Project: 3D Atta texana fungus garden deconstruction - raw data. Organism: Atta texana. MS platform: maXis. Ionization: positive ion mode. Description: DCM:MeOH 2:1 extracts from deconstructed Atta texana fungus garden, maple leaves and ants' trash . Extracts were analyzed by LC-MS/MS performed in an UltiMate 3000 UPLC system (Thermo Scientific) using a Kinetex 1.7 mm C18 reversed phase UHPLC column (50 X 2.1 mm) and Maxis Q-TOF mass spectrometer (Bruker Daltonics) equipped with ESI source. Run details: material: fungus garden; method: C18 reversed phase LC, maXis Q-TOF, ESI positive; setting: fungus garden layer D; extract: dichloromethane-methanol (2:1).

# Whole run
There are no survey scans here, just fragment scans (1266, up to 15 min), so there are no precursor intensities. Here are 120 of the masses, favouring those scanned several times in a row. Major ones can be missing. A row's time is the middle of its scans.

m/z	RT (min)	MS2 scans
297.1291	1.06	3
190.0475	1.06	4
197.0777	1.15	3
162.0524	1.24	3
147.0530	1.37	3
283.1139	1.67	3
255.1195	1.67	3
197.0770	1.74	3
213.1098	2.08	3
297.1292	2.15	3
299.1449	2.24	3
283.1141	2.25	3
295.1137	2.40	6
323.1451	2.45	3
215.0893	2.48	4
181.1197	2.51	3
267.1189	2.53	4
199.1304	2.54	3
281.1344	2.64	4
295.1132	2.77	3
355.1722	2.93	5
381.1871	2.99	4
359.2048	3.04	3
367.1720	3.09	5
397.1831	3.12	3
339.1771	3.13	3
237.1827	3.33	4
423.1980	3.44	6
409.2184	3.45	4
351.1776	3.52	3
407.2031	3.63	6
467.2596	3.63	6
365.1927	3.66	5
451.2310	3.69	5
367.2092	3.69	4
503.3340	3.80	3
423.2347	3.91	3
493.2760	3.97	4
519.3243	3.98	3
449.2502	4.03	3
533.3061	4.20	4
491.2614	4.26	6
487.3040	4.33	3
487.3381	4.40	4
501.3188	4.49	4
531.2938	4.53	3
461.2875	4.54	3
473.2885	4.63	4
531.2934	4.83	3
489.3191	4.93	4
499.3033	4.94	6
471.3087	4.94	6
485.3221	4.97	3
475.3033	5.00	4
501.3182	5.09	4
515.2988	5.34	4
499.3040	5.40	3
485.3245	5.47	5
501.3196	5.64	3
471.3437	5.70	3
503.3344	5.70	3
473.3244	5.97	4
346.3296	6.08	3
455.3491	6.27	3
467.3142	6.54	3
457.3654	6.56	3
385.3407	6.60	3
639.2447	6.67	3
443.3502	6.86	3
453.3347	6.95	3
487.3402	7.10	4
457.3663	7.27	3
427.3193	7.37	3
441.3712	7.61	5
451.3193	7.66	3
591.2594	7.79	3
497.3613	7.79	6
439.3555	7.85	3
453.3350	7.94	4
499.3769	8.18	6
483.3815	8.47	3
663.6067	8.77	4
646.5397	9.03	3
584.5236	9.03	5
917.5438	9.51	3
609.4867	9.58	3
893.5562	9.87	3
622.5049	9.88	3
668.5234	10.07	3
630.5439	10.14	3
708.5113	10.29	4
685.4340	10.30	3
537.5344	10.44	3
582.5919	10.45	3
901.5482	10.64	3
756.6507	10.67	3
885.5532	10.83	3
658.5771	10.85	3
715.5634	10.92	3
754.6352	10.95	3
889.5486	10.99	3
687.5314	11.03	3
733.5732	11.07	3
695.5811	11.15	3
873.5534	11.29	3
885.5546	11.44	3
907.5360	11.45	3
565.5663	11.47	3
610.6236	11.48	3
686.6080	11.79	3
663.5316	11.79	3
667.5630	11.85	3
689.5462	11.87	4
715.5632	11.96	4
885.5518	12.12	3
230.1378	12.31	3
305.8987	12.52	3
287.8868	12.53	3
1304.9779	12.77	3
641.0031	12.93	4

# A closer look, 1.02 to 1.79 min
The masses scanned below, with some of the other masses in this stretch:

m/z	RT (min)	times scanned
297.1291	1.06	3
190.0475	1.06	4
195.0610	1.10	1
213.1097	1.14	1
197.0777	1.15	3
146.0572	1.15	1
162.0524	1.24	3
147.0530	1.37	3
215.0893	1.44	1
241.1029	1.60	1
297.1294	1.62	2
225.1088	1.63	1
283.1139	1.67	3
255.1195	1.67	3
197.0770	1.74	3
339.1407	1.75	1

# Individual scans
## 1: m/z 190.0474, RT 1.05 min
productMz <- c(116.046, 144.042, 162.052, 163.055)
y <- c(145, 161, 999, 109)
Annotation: Ranked ion formulas (unconfirmed): C8H9NNaO3+, score 0.16. Neutral losses: CO to 162.052, CH2O2 to 144.042, C2H2O3 to 116.046.

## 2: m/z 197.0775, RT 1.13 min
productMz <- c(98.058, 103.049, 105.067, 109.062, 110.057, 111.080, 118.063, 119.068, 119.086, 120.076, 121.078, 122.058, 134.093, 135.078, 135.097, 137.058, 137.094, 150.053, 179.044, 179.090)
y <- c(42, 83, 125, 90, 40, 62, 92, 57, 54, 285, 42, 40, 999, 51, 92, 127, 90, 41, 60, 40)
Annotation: Tentative composition C8H14NaO4+. A better scan would help confirm this. Confidence 0.84.
Candidates for C8H14O4 [M+Na]+, with the chance of each: Dimethyl adipate, COC(=O)CCCCC(=O)OC, p=34%; not listed, p=66%
Assigned peaks: 109.062: C5H10NaO+ (C3H4O3 lost); 111.080: C7H11O+ (CH3NaO3 lost); 135.078: C7H12NaO+ (CH2O3 lost); 137.058: C6H10NaO2+ (C2H4O2 lost)

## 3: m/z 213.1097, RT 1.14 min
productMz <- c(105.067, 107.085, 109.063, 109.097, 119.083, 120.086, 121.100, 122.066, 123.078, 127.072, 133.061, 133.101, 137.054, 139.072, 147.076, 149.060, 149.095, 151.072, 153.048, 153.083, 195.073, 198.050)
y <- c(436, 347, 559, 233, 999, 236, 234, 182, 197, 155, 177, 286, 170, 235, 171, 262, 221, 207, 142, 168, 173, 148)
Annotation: Neutral losses: CH2O2 + H2O to 149.095. Small ions: 147.076 C5H11N2O3+, 107.085 C8H11+.

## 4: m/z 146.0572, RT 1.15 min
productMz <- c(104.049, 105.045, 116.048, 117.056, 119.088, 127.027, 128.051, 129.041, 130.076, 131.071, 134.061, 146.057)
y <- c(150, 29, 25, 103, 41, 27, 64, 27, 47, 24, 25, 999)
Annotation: Tentative composition C7H9NNaO+. A better scan would help confirm this.

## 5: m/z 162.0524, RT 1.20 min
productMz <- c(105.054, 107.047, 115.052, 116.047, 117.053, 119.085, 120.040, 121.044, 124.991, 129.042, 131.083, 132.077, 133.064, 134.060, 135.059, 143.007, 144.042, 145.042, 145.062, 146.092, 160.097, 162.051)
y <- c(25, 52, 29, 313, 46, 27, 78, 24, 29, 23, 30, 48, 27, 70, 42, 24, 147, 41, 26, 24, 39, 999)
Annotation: C7H9NNaO2+; most likely C7H9NO2 as [M+Na]+. No structure assigned. A better scan would help confirm this. Confidence 0.81.
Candidates for C7H9NO2 [M+Na]+, with the chance of each: Ethyl 1H-pyrrole-2-carboxylate, CCOC(=O)c1ccc[nH]1, p=26%; 2-hydroxy-1-(1H-pyrrol-2-yl)propan-1-one, CC(O)C(=O)c1ccc[nH]1, p=3%; not listed, p=71%
Assigned peaks: 107.047: C5H8NaO+ (C2HNO lost); 116.047: C6H7NNa+ (CH2O2 lost); 144.042: C7H7NNaO+ (H2O lost); 162.051: precursor

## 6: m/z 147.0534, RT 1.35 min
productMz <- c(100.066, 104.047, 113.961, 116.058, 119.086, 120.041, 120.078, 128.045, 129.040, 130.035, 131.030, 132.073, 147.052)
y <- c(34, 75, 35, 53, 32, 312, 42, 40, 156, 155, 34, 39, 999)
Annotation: Tentative composition C6H8N2NaO+. A better scan would help confirm this.

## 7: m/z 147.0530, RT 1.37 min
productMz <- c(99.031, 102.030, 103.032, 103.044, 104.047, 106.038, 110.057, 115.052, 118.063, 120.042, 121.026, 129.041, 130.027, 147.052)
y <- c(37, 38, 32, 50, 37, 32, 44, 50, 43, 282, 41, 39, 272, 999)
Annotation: C6H8N2NaO+; most likely C6H8N2O as [M+Na]+. No structure assigned. Confidence 0.71.
Assigned peaks: 104.047: C5H7NNa+ (HNCO lost); 120.042: C5H7NNaO+ (HCN lost); 130.027: C6H5NNaO+ (NH3 lost); 147.052: precursor

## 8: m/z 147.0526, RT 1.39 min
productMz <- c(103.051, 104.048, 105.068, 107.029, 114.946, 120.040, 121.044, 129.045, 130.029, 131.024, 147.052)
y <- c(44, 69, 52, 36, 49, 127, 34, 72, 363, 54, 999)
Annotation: Tentative composition C6H8N2NaO+. A better scan would help confirm this.

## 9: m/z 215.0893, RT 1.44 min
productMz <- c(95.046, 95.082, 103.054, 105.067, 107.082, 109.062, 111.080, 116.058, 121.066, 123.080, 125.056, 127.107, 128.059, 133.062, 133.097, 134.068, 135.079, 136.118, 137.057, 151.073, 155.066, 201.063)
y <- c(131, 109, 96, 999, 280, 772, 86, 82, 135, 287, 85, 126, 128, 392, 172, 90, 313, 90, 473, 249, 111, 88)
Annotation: Tentative composition C8H16NaO5+. This spectrum alone may not be enough to confirm it. Confidence 0.62.
Assigned peaks: 95.046: C4H8NaO+; 103.054: C8H7+; 109.062: C5H10NaO+; 111.080: C7H11O+; 123.080: C8H11O+; 137.057: C6H10NaO2+ (C2H6O3 lost); 151.073: C7H12NaO2+ (CH2O2 + H2O lost)

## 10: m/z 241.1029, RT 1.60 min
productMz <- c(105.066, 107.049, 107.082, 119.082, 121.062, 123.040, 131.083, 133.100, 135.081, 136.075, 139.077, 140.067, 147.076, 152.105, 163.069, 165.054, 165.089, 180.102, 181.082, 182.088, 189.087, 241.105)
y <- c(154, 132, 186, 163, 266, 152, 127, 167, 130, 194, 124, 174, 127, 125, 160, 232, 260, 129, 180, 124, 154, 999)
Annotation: Neutral losses: C2H4O2 to 181.082. Small ions: 147.076 C5H11N2O3+, 105.066 C3H9N2O2+.

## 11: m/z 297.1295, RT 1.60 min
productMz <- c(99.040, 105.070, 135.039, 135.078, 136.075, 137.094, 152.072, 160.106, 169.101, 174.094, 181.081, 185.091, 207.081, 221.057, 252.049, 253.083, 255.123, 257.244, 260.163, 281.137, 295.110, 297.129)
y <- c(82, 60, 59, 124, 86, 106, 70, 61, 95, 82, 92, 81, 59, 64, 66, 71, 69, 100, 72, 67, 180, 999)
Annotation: Neutral losses: C6H10O5 to 135.078. Small ions: 169.101 C13H13+, 105.070 C8H9+.

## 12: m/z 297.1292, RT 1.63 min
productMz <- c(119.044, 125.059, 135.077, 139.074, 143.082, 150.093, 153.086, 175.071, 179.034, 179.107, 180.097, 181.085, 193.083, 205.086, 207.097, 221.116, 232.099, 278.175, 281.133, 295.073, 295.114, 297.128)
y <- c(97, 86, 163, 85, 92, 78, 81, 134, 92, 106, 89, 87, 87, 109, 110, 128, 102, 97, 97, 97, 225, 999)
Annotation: Neutral losses: C6H10O5 to 135.077. Small ions: 143.082 C6H11N2O2+.

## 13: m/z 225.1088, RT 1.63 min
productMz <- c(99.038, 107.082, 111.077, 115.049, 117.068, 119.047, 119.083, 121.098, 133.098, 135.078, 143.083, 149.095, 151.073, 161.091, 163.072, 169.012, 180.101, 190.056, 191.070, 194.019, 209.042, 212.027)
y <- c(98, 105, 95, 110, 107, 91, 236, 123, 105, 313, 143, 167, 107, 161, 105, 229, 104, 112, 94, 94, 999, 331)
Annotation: Small ions: 161.091 C6H13N2O3+.

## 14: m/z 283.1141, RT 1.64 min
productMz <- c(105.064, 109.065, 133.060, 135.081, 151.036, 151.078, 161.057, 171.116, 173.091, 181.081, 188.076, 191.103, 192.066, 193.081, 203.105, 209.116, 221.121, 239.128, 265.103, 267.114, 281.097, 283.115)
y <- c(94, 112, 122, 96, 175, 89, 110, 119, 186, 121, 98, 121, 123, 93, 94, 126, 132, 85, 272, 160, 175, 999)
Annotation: Tentative composition C12H20NaO6+. A better scan would help confirm this.

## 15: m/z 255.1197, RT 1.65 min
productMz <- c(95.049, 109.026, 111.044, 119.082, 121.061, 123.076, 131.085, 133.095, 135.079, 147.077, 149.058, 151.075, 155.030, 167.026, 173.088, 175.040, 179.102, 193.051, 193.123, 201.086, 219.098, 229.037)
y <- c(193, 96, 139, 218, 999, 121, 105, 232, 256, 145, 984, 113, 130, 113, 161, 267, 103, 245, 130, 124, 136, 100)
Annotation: Ranked ion formulas (unconfirmed): C9H15N6O3+, score 0.19. Neutral losses: 2 H2O to 219.098. Small ions: 131.085 C10H11+, 119.082 C4H11N2O2+.

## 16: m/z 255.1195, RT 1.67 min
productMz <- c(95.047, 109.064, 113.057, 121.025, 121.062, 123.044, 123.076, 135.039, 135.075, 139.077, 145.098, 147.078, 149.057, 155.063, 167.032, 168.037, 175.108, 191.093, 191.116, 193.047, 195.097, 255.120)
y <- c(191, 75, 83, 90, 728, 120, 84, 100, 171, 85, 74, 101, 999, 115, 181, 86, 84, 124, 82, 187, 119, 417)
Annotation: Neutral losses: C2H4O2 to 195.097.

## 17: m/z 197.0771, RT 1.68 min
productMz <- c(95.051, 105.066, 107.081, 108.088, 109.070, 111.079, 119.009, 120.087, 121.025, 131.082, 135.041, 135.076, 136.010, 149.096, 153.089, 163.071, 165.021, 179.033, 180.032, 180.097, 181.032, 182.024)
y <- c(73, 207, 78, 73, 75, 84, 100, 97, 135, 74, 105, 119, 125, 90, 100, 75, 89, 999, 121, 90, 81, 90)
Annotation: Unassigned.

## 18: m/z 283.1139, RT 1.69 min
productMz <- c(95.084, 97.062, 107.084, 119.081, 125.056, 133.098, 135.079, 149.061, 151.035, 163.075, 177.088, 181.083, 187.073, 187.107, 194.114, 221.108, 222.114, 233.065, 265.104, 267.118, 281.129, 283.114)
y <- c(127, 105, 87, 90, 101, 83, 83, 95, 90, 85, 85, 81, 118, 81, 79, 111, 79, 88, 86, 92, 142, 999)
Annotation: Tentative composition C12H20NaO6+. A better scan would help confirm this.

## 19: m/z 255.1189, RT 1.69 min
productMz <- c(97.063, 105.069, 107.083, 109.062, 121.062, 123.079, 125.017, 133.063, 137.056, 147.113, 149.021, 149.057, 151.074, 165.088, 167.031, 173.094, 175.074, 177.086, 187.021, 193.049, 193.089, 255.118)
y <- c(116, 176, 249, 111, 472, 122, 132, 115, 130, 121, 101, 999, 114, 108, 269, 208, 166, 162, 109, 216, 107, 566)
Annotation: Neutral losses: C6H10O4 to 109.062. Small ions: 105.069 C8H9+.

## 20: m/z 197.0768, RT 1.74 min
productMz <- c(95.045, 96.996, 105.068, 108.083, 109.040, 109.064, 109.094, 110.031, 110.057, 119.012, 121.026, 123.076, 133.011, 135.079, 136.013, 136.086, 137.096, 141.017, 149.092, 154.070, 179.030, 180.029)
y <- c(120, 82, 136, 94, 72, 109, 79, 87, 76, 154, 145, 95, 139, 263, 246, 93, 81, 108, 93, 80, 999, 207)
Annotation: Small ions: 149.092 C5H13N2O3+.

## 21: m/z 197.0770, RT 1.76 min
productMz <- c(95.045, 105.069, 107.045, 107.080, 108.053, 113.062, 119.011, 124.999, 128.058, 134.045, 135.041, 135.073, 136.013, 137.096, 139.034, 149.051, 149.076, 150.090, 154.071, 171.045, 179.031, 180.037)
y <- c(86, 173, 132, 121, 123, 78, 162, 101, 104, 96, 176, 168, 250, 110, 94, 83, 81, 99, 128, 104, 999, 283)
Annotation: Neutral losses: HNCO to 154.071.

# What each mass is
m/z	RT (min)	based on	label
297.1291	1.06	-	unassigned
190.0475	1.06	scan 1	unassigned
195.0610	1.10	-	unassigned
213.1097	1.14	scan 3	unassigned
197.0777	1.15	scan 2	tentatively C8H14NaO4+
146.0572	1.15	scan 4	tentatively C7H9NNaO+
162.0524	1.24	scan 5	probably C7H9NO2 [M+Na]+
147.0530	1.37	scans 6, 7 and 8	probably C6H8N2O [M+Na]+
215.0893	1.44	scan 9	tentatively C8H16NaO5+
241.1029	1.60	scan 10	unassigned
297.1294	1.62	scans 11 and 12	unassigned
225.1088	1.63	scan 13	unassigned
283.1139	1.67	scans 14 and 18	tentatively C12H20NaO6+
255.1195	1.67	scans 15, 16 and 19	unassigned
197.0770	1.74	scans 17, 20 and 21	unassigned
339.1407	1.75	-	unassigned